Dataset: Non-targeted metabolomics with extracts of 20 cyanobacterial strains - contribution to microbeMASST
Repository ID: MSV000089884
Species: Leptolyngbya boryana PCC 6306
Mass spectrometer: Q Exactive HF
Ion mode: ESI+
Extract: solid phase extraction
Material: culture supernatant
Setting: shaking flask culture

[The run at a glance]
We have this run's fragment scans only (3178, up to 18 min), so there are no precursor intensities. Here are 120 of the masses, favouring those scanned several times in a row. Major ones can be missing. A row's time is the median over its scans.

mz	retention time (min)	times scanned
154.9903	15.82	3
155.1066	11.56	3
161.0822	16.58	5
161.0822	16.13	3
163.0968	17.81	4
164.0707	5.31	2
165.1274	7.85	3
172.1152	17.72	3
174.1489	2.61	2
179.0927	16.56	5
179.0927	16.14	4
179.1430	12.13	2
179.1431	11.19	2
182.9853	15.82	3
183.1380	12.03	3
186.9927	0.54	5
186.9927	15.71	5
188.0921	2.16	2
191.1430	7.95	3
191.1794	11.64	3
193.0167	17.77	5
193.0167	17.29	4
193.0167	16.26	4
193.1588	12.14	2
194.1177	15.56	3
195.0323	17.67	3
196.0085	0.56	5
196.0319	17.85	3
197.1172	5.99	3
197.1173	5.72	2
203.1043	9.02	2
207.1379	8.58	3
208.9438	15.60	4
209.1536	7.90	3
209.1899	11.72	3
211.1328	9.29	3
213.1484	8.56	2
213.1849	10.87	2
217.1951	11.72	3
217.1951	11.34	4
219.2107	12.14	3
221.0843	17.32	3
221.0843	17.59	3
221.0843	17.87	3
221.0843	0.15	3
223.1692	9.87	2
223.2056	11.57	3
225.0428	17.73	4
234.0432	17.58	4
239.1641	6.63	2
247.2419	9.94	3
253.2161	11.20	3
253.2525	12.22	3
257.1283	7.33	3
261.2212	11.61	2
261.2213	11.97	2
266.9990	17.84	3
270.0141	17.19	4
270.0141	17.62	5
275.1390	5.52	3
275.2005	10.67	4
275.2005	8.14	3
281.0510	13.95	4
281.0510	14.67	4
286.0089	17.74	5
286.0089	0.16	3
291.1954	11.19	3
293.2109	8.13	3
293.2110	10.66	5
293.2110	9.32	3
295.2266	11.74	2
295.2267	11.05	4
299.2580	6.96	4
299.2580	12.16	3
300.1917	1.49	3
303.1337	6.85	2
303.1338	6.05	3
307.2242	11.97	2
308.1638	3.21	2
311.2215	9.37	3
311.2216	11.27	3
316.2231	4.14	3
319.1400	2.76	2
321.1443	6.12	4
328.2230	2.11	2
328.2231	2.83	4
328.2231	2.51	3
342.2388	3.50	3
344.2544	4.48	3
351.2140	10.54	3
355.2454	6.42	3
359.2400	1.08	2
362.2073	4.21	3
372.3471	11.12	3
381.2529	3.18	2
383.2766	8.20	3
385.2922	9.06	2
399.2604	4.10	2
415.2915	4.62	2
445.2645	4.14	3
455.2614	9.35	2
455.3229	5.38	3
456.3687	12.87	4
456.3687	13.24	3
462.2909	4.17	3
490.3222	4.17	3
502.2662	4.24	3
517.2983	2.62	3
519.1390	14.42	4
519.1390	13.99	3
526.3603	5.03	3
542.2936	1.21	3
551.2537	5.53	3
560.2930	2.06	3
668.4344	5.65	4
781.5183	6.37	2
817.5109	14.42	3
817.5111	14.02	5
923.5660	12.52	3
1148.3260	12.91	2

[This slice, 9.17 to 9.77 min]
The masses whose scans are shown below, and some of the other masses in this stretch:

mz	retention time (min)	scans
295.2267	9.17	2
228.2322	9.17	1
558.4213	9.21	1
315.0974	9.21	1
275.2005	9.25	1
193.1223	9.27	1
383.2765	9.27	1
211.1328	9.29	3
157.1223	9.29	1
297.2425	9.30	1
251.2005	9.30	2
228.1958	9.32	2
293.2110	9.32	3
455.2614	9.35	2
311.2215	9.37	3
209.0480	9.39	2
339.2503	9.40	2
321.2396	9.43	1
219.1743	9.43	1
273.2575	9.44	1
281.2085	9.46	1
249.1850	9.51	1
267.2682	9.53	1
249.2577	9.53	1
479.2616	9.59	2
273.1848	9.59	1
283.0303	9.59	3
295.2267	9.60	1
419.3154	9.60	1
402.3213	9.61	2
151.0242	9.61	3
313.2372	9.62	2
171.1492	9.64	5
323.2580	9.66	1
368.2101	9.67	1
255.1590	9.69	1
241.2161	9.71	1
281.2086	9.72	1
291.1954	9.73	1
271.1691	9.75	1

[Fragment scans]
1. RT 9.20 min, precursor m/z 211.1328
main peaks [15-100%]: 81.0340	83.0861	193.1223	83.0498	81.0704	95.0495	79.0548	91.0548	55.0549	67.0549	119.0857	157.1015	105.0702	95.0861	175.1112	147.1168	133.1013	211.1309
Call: Composition C12H19O3+; not identified further. Confidence 1.00.
Fragment ions: 55.0549 C4H7+ loss of C8H12O3; 67.0549 C5H7+ loss of C7H12O3; 79.0548 C6H7+ loss of C6H12O3; 81.0340 C5H5O+ loss of C7H14O2; 81.0704 C6H9+ loss of C6H10O3; 83.0498 C5H7O+ loss of C7H12O2; 83.0861 C6H11+ loss of C6H8O3; 91.0548 C7H7+ loss of C5H12O3; 95.0495 C6H7O+ loss of C6H12O2; 95.0861 C7H11+ loss of C5H8O3; 105.0702 C8H9+ loss of C4H10O3; 119.0857 C9H11+ loss of C3H8O3; 133.1013 C10H13+ loss of C2H6O3; 147.1168 C11H15+ loss of CH2O2 + H2O; 157.1015 C12H13+ loss of 3 H2O; 193.1223 C12H17O2+ loss of H2O

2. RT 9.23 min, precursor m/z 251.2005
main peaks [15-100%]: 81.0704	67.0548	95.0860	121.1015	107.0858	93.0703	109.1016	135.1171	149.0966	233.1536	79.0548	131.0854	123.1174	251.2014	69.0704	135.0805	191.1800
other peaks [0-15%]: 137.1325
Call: Composition C16H27O2+; not identified further. Confidence 1.00. Likely class: Fatty Acyls.
Fragment ions: 67.0548 C5H7+ loss of C11H20O2; 69.0704 C5H9+ loss of C11H18O2; 79.0548 C6H7+ loss of C10H20O2; 81.0704 C6H9+ loss of C10H18O2; 93.0703 C7H9+ loss of C9H18O2; 95.0860 C7H11+ loss of C9H16O2; 107.0858 C8H11+ loss of C8H16O2; 109.1016 C8H13+ loss of C8H14O2; 121.1015 C9H13+ loss of C7H14O2; 123.1174 C9H15+ loss of C7H12O2; 131.0854 C10H11+; 135.0805 C9H11O+ loss of C7H16O; 135.1171 C10H15+ loss of C6H12O2; 137.1325 C10H17+ loss of C6H10O2; 149.0966 C10H13O+ loss of C6H14O; 191.1800 C14H23+ loss of C2H4O2; 251.2014 C16H27O2+ precursor

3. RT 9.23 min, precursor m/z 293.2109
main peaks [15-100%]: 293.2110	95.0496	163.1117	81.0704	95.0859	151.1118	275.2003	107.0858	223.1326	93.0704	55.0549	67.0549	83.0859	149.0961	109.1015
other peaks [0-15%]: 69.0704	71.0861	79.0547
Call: Composition C18H29O3+; not identified further. Confidence 1.00.
Fragment ions: 55.0549 C4H7+; 67.0549 C5H7+; 69.0704 C5H9+; 71.0861 C5H11+; 79.0547 C6H7+; 81.0704 C6H9+; 83.0859 C6H11+; 93.0704 C7H9+; 95.0496 C6H7O+ loss of C12H22O2; 95.0859 C7H11+ loss of C11H18O3; 107.0858 C8H11+ loss of C10H18O3; 109.1015 C8H13+ loss of C10H16O3; 149.0961 C10H13O+ loss of C8H16O2; 151.1118 C10H15O+ loss of C8H14O2; 163.1117 C11H15O+ loss of C7H14O2; 223.1326 C13H19O3+ loss of C5H10; 293.2110 C18H29O3+ precursor

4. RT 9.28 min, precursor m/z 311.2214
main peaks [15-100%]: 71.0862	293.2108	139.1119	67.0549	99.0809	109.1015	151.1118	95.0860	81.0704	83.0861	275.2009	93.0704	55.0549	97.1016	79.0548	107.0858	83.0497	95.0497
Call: Composition C18H31O4+; not identified further. Confidence 1.00.
Fragment ions: 55.0549 C4H7+; 67.0549 C5H7+; 71.0862 C5H11+; 79.0548 C6H7+; 81.0704 C6H9+; 83.0497 C5H7O+; 83.0861 C6H11+; 93.0704 C7H9+; 95.0497 C6H7O+; 95.0860 C7H11+; 97.1016 C7H13+; 99.0809 C6H11O+; 107.0858 C8H11+; 109.1015 C8H13+; 139.1119 C9H15O+ loss of C9H16O3; 151.1118 C10H15O+ loss of C8H16O3; 275.2009 C18H27O2+ loss of 2 H2O

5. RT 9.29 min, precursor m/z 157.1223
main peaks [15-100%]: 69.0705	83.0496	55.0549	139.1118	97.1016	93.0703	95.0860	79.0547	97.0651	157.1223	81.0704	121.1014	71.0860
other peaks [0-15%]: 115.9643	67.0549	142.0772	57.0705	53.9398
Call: Ion C9H17O2+, likely [M+H]+ of C9H16O2; structure open. Confidence 0.93. Likely class: Lactones.
Fragment ions: 55.0549 C4H7+ loss of C5H10O2; 57.0705 C4H9+ loss of C5H8O2; 67.0549 C5H7+ loss of C4H10O2; 69.0705 C5H9+ loss of C4H8O2; 71.0860 C5H11+ loss of C4H6O2; 79.0547 C6H7+; 81.0704 C6H9+ loss of C3H8O2; 83.0496 C5H7O+ loss of C4H10O; 93.0703 C7H9+; 95.0860 C7H11+ loss of C2H6O2; 97.0651 C6H9O+ loss of C3H8O; 97.1016 C7H13+ loss of C2H4O2; 121.1014 C9H13+ loss of 2 H2O; 139.1118 C9H15O+ loss of H2O; 157.1223 C9H17O2+ precursor
Ranked candidates for C9H16O2 [M+H]+: 0.07 Hept-trans-2-en-1-yl acetate, CCCCC=CCOC(C)=O; 0.06 hex-2-en-1-yl propanoate, CCCC=CCOC(=O)CC; 0.04 Delta-nonalactone, CCCCC1CCCC(=O)O1; 0.03 Allyl hexanoate, C=CCOC(=O)CCCCC; 0.80 other

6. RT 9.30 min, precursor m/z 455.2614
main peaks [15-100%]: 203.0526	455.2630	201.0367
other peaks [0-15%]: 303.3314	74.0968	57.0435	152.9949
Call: Ion C22H40NaO8+, likely [M+Na]+ of C22H40O8; structure open. Confidence 0.83.
Fragment ions: 201.0367 C6H10NaO6+; 203.0526 C6H12NaO6+; 455.2630 C22H40NaO8+ precursor

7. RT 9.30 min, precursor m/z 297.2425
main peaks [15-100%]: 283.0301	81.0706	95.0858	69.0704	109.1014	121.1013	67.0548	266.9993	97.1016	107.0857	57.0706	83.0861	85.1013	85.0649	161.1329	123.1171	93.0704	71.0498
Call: Composition C18H33O3+; not identified further. Confidence 1.00.
Fragment ions: 57.0706 C4H9+; 67.0548 C5H7+; 69.0704 C5H9+; 71.0498 C4H7O+; 81.0706 C6H9+; 83.0861 C6H11+; 85.0649 C5H9O+; 85.1013 C6H13+; 93.0704 C7H9+; 95.0858 C7H11+; 97.1016 C7H13+; 107.0857 C8H11+ loss of C10H22O3; 109.1014 C8H13+ loss of C10H20O3; 121.1013 C9H13+ loss of C9H20O3; 123.1171 C9H15+ loss of C9H18O3; 161.1329 C12H17+

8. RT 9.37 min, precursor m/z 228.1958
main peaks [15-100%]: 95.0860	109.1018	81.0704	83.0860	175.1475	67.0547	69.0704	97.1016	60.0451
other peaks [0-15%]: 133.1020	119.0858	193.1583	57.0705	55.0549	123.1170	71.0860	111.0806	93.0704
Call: Composition C13H26NO2+; not identified further. Confidence 1.00.
Fragment ions: 55.0549 C4H7+ loss of C9H19NO2; 57.0705 C4H9+ loss of C9H17NO2; 60.0451 C2H6NO+ loss of C11H20O; 67.0547 C5H7+ loss of C8H19NO2; 69.0704 C5H9+ loss of C8H17NO2; 71.0860 C5H11+ loss of C8H15NO2; 81.0704 C6H9+ loss of C7H17NO2; 83.0860 C6H11+ loss of C7H15NO2; 93.0704 C7H9+; 95.0860 C7H11+ loss of C6H15NO2; 97.1016 C7H13+ loss of C6H13NO2; 109.1018 C8H13+ loss of C5H13NO2; 111.0806 C7H11O+ loss of C6H15NO; 119.0858 C9H11+; 123.1170 C9H15+ loss of C4H11NO2; 133.1020 C10H13+; 193.1583 C13H21O+ loss of H2O + NH3

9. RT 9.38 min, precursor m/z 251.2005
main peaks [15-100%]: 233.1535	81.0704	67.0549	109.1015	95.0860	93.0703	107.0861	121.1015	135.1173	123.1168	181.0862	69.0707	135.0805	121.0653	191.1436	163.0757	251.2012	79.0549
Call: Composition C16H27O2+; not identified further. Confidence 1.00. Likely class: Fatty Acyls.
Fragment ions: 67.0549 C5H7+ loss of C11H20O2; 69.0707 C5H9+ loss of C11H18O2; 79.0549 C6H7+ loss of C10H20O2; 81.0704 C6H9+ loss of C10H18O2; 93.0703 C7H9+ loss of C9H18O2; 95.0860 C7H11+ loss of C9H16O2; 107.0861 C8H11+ loss of C8H16O2; 109.1015 C8H13+ loss of C8H14O2; 121.0653 C8H9O+ loss of C8H18O; 121.1015 C9H13+ loss of C7H14O2; 123.1168 C9H15+ loss of C7H12O2; 135.0805 C9H11O+ loss of C7H16O; 135.1173 C10H15+ loss of C6H12O2; 191.1436 C13H19O+ loss of C3H8O; 251.2012 C16H27O2+ precursor

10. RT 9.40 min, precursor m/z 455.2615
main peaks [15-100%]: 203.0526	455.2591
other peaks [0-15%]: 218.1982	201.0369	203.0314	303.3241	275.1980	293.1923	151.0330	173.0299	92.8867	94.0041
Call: Ion C22H40NaO8+, likely [M+Na]+ of C22H40O8; structure open. Confidence 0.81.
Fragment ions: 201.0369 C6H10NaO6+; 203.0526 C6H12NaO6+; 275.1980 C16H28NaO2+ loss of C6H12O6; 455.2591 C22H40NaO8+ precursor

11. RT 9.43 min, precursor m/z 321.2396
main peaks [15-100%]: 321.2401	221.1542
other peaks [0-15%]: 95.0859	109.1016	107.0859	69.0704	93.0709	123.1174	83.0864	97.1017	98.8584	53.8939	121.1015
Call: Composition C18H34NaO3+; not identified further. This ion alone may not settle the call. Confidence 0.95.
Fragment ions: 69.0704 C5H9+; 83.0864 C6H11+; 93.0709 C7H9+; 95.0859 C7H11+; 97.1017 C7H13+; 107.0859 C8H11+; 109.1016 C8H13+; 121.1015 C9H13+; 123.1174 C9H15+ loss of C9H19NaO3; 321.2401 C18H34NaO3+ precursor

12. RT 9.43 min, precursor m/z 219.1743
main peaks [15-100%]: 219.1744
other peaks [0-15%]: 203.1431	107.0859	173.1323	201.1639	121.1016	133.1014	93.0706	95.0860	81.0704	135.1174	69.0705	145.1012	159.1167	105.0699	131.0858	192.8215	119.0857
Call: Composition C15H23O+; not identified further. Confidence 1.00.
Fragment ions: 69.0705 C5H9+ loss of C10H14O; 81.0704 C6H9+ loss of C9H14O; 93.0706 C7H9+ loss of C8H14O; 95.0860 C7H11+ loss of C8H12O; 105.0699 C8H9+ loss of C7H14O; 107.0859 C8H11+ loss of C7H12O; 119.0857 C9H11+ loss of C6H12O; 121.1016 C9H13+ loss of C6H10O; 131.0858 C10H11+ loss of C5H12O; 133.1014 C10H13+ loss of C5H10O; 135.1174 C10H15+ loss of C5H8O; 145.1012 C11H13+ loss of C4H10O; 159.1167 C12H15+ loss of C3H8O; 173.1323 C13H17+ loss of C2H6O; 201.1639 C15H21+ loss of H2O; 203.1431 C14H19O+ loss of CH4; 219.1744 C15H23O+ precursor

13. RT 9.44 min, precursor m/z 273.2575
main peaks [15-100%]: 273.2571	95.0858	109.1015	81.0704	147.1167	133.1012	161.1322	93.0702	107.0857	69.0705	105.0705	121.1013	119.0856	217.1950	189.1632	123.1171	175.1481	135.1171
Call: Composition C20H33+; not identified further. Confidence 1.00.
Fragment ions: 69.0705 C5H9+; 81.0704 C6H9+ loss of C14H24; 93.0702 C7H9+ loss of C13H24; 95.0858 C7H11+ loss of C13H22; 105.0705 C8H9+ loss of C12H24; 107.0857 C8H11+ loss of C12H22; 109.1015 C8H13+ loss of C12H20; 119.0856 C9H11+ loss of C11H22; 121.1013 C9H13+ loss of C11H20; 123.1171 C9H15+ loss of C11H18; 133.1012 C10H13+ loss of C10H20; 135.1171 C10H15+ loss of C10H18; 147.1167 C11H15+ loss of C9H18; 161.1322 C12H17+ loss of C8H16; 175.1481 C13H19+ loss of C7H14; 217.1950 C16H25+ loss of C4H8; 273.2571 C20H33+ precursor

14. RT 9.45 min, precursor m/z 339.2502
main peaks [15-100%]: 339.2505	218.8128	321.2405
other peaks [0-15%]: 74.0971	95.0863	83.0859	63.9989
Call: Precursor loses H2O to 321.2405. Fragments with one fitting formula: 83.0859 C6H11+, 74.0971 C4H12N+. No confident formula. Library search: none.

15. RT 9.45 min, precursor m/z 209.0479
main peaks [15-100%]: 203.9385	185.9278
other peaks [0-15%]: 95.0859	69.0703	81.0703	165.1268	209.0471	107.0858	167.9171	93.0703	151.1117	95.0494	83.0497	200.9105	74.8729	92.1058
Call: Likely inorganic or metal-containing ion. Confidence 0.80.

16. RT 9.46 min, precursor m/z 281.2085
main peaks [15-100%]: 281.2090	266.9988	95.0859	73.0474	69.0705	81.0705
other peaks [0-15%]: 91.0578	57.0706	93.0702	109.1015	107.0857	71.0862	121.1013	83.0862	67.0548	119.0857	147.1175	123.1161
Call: Fragments with one fitting formula: 83.0862 C6H11+, 81.0705 C6H9+, 71.0862 C5H11+, 69.0705 C5H9+, 67.0548 C5H7+. No confident formula. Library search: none.

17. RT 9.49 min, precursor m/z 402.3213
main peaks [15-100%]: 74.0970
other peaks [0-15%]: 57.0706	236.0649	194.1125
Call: Best ion formula, uncertain: C22H44NO5+. Confidence 0.83.
Fragment ions: 57.0706 C4H9+; 74.0970 C4H12N+

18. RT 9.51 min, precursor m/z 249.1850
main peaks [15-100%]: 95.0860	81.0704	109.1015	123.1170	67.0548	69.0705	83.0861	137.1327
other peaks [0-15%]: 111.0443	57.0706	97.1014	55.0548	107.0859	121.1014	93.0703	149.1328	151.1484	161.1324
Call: Composition C16H25O2+; not identified further. Confidence 1.00.
Fragment ions: 55.0548 C4H7+ loss of C12H18O2; 57.0706 C4H9+ loss of C12H16O2; 67.0548 C5H7+ loss of C11H18O2; 69.0705 C5H9+ loss of C11H16O2; 81.0704 C6H9+ loss of C10H16O2; 83.0861 C6H11+ loss of C10H14O2; 93.0703 C7H9+ loss of C9H16O2; 95.0860 C7H11+ loss of C9H14O2; 97.1014 C7H13+ loss of C9H12O2; 107.0859 C8H11+ loss of C8H14O2; 109.1015 C8H13+ loss of C8H12O2; 111.0443 C6H7O2+ loss of C10H18; 121.1014 C9H13+ loss of C7H12O2; 123.1170 C9H15+ loss of C7H10O2; 137.1327 C10H17+ loss of C6H8O2; 149.1328 C11H17+ loss of C5H8O2; 151.1484 C11H19+ loss of C5H6O2; 161.1324 C12H17+ loss of C4H8O2

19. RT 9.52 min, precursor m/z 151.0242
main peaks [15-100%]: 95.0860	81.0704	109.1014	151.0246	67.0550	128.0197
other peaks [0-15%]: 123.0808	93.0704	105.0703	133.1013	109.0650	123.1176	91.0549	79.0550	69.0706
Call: No confident formula. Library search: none.

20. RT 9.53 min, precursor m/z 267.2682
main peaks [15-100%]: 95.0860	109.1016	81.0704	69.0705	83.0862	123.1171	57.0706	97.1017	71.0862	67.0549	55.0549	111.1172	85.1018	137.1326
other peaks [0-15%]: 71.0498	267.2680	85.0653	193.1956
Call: Composition C18H35O+; not identified further. Confidence 1.00. Likely class: Fatty Acyls.
Fragment ions: 55.0549 C4H7+; 57.0706 C4H9+; 67.0549 C5H7+; 69.0705 C5H9+ loss of C13H26O; 71.0498 C4H7O+ loss of C14H28; 71.0862 C5H11+ loss of C13H24O; 81.0704 C6H9+ loss of C12H26O; 83.0862 C6H11+ loss of C12H24O; 85.0653 C5H9O+ loss of C13H26; 85.1018 C6H13+ loss of C12H22O; 95.0860 C7H11+ loss of C11H24O; 97.1017 C7H13+ loss of C11H22O; 109.1016 C8H13+ loss of C10H22O; 111.1172 C8H15+ loss of C10H20O; 123.1171 C9H15+ loss of C9H20O; 137.1326 C10H17+ loss of C8H18O; 193.1956 C14H25+ loss of C4H10O; 267.2680 C18H35O+ precursor

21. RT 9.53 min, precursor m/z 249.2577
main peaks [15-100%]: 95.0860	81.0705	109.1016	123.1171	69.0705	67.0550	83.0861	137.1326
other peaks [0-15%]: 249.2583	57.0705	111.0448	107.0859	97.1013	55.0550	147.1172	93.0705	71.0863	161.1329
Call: Composition C18H33+; not identified further. Confidence 1.00.
Fragment ions: 55.0550 C4H7+ loss of C14H26; 57.0705 C4H9+ loss of C14H24; 67.0550 C5H7+ loss of C13H26; 69.0705 C5H9+ loss of C13H24; 71.0863 C5H11+ loss of C13H22; 81.0705 C6H9+ loss of C12H24; 83.0861 C6H11+ loss of C12H22; 93.0705 C7H9+ loss of C11H24; 95.0860 C7H11+ loss of C11H22; 97.1013 C7H13+ loss of C11H20; 107.0859 C8H11+ loss of C10H22; 109.1016 C8H13+ loss of C10H20; 123.1171 C9H15+ loss of C9H18; 137.1326 C10H17+ loss of C8H16; 249.2583 C18H33+ precursor

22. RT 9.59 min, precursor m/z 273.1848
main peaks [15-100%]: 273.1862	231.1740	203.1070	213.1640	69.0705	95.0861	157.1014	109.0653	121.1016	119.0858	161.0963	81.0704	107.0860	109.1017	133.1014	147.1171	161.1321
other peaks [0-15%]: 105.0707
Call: Composition C18H25O2+; not identified further. Confidence 1.00.
Fragment ions: 69.0705 C5H9+; 81.0704 C6H9+ loss of C12H16O2; 95.0861 C7H11+ loss of C11H14O2; 105.0707 C8H9+ loss of C10H16O2; 107.0860 C8H11+ loss of C10H14O2; 109.0653 C7H9O+ loss of C11H16O; 109.1017 C8H13+ loss of C10H12O2; 119.0858 C9H11+ loss of C9H14O2; 121.1016 C9H13+ loss of C9H12O2; 133.1014 C10H13+ loss of C8H12O2; 147.1171 C11H15+ loss of C7H10O2; 157.1014 C12H13+ loss of C6H12O2; 161.0963 C11H13O+ loss of C7H12O; 161.1321 C12H17+ loss of C6H8O2; 203.1070 C13H15O2+ loss of C5H10; 213.1640 C16H21+ loss of C2H4O2; 273.1862 C18H25O2+ precursor

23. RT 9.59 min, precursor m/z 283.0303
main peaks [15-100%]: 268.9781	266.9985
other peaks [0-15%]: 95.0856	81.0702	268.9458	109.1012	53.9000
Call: Fragments with one fitting formula: 81.0702 C6H9+. No confident formula. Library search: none.

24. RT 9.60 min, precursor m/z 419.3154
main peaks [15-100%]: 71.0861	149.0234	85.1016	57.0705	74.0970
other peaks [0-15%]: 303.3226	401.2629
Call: Fragments with one fitting formula: 149.0234 C8H5O3+, 85.1016 C6H13+, 74.0970 C4H12N+, 71.0861 C5H11+. No confident formula. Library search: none.

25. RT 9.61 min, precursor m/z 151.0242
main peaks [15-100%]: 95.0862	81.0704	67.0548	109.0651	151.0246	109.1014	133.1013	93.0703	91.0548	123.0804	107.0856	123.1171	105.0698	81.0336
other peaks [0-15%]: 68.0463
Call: Fragments with one fitting formula: 81.0336 C5H5O+. No confident formula. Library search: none.

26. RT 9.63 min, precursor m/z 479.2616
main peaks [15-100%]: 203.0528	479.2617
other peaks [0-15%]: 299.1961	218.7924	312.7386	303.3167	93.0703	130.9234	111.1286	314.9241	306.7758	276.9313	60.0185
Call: Ion C24H40NaO8+, likely [M+Na]+ of C24H40O8; structure open. This ion alone may not settle the call. Confidence 0.76.
Fragment ions: 203.0528 C6H12NaO6+; 479.2617 C24H40NaO8+ precursor

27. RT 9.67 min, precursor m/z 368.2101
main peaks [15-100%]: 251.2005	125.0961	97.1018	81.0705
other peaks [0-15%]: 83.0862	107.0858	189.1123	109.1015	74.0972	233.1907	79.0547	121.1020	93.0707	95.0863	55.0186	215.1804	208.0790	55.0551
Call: Fragments with one fitting formula: 125.0961 C8H13O+, 121.1020 C9H13+, 109.1015 C8H13+, 107.0858 C8H11+, 97.1018 C7H13+, 95.0863 C7H11+, 83.0862 C6H11+, 81.0705 C6H9+, 79.0547 C6H7+. No confident formula. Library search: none.

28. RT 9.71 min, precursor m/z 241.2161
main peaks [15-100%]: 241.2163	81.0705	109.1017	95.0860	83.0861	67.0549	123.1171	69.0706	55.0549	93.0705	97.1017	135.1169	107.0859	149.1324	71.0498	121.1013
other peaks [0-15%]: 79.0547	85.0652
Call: Composition C15H29O2+; not identified further. Confidence 0.99.
Fragment ions: 55.0549 C4H7+ loss of C11H22O2; 67.0549 C5H7+ loss of C10H22O2; 69.0706 C5H9+ loss of C10H20O2; 71.0498 C4H7O+ loss of C11H22O; 79.0547 C6H7+; 81.0705 C6H9+ loss of C9H20O2; 83.0861 C6H11+ loss of C9H18O2; 85.0652 C5H9O+ loss of C10H20O; 93.0705 C7H9+; 95.0860 C7H11+ loss of C8H18O2; 97.1017 C7H13+ loss of C8H16O2; 107.0859 C8H11+; 109.1017 C8H13+ loss of C7H16O2; 121.1013 C9H13+; 123.1171 C9H15+ loss of C6H14O2; 241.2163 C15H29O2+ precursor

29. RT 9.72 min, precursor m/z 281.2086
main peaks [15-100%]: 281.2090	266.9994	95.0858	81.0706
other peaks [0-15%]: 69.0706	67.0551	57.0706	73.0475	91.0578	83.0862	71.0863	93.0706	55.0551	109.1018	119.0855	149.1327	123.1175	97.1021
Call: Fragments with one fitting formula: 83.0862 C6H11+, 81.0706 C6H9+. No confident formula. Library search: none.

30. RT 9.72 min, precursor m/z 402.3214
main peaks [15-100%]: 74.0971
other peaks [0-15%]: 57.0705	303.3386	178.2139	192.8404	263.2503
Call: Best ion formula, uncertain: C22H44NO5+. Confidence 0.77.
Fragment ions: 57.0705 C4H9+; 74.0971 C4H12N+

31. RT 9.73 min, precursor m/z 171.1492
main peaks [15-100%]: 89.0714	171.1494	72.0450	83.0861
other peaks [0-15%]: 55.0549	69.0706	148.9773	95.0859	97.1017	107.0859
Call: Ion C9H19N2O+, likely [M+H]+ of C9H18N2O; structure open. Confidence 0.90.
Fragment ions: 55.0549 C4H7+ loss of C5H12N2O; 69.0706 C5H9+ loss of C4H10N2O; 72.0450 C3H6NO+ loss of C6H13N; 83.0861 C6H11+ loss of C3H8N2O; 89.0714 C3H9N2O+ loss of C6H10; 171.1494 C9H19N2O+ precursor
Ranked candidates for C9H18N2O [M+H]+: 0.28 3-Cyclohexyl-1,1-dimethylurea, CN(C)C(=O)NC1CCCCC1; 0.72 other

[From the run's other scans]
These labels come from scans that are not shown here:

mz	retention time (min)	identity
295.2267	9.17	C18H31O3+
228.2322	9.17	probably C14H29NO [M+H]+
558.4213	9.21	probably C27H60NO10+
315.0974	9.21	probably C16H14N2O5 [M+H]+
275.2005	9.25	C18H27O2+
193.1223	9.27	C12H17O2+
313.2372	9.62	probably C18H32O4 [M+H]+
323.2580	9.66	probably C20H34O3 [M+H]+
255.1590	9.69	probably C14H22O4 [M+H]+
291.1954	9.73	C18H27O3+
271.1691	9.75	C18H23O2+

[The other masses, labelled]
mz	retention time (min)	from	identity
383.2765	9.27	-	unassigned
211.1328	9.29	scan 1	C12H19O3+
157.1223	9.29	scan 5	probably C9H16O2 [M+H]+
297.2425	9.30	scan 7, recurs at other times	C18H33O3+ (perhaps background, or a peak's tail)
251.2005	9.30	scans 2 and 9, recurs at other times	C16H27O2+ (perhaps background, or a peak's tail)
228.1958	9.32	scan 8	C13H26NO2+
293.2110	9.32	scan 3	C18H29O3+
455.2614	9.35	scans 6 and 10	probably C22H40O8 [M+Na]+
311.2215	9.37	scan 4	C18H31O4+
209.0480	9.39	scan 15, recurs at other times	probably an inorganic or metal-containing ion (perhaps background, or a peak's tail)
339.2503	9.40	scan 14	unassigned
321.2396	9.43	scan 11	probably C18H34NaO3+
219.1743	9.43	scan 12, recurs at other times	C15H23O+ (perhaps background, or a peak's tail)
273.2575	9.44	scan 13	C20H33+
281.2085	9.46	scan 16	unassigned
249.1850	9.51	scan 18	C16H25O2+
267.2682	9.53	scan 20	C18H35O+
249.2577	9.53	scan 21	C18H33+
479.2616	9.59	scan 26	probably C24H40O8 [M+Na]+
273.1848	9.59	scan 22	C18H25O2+
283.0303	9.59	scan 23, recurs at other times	unassigned (perhaps background, or a peak's tail)
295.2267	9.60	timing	probably [M+H-H2O]+ of the molecule that gives 313.2372 (C18H32O4)
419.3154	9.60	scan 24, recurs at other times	unassigned (perhaps background, or a peak's tail)
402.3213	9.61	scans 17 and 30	tentatively C22H44NO5+
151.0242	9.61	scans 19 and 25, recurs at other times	unassigned (perhaps background, or a peak's tail)
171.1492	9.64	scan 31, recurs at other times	probably C9H18N2O [M+H]+ (perhaps background, or a peak's tail)
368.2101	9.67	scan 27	unassigned
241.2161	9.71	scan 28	C15H29O2+
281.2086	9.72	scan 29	unassigned

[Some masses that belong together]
- At 9.62 min, 2 masses probably come from one molecule, C18H32O4: 313.2372 [M+H]+ and 295.2267 [M+H-H2O]+.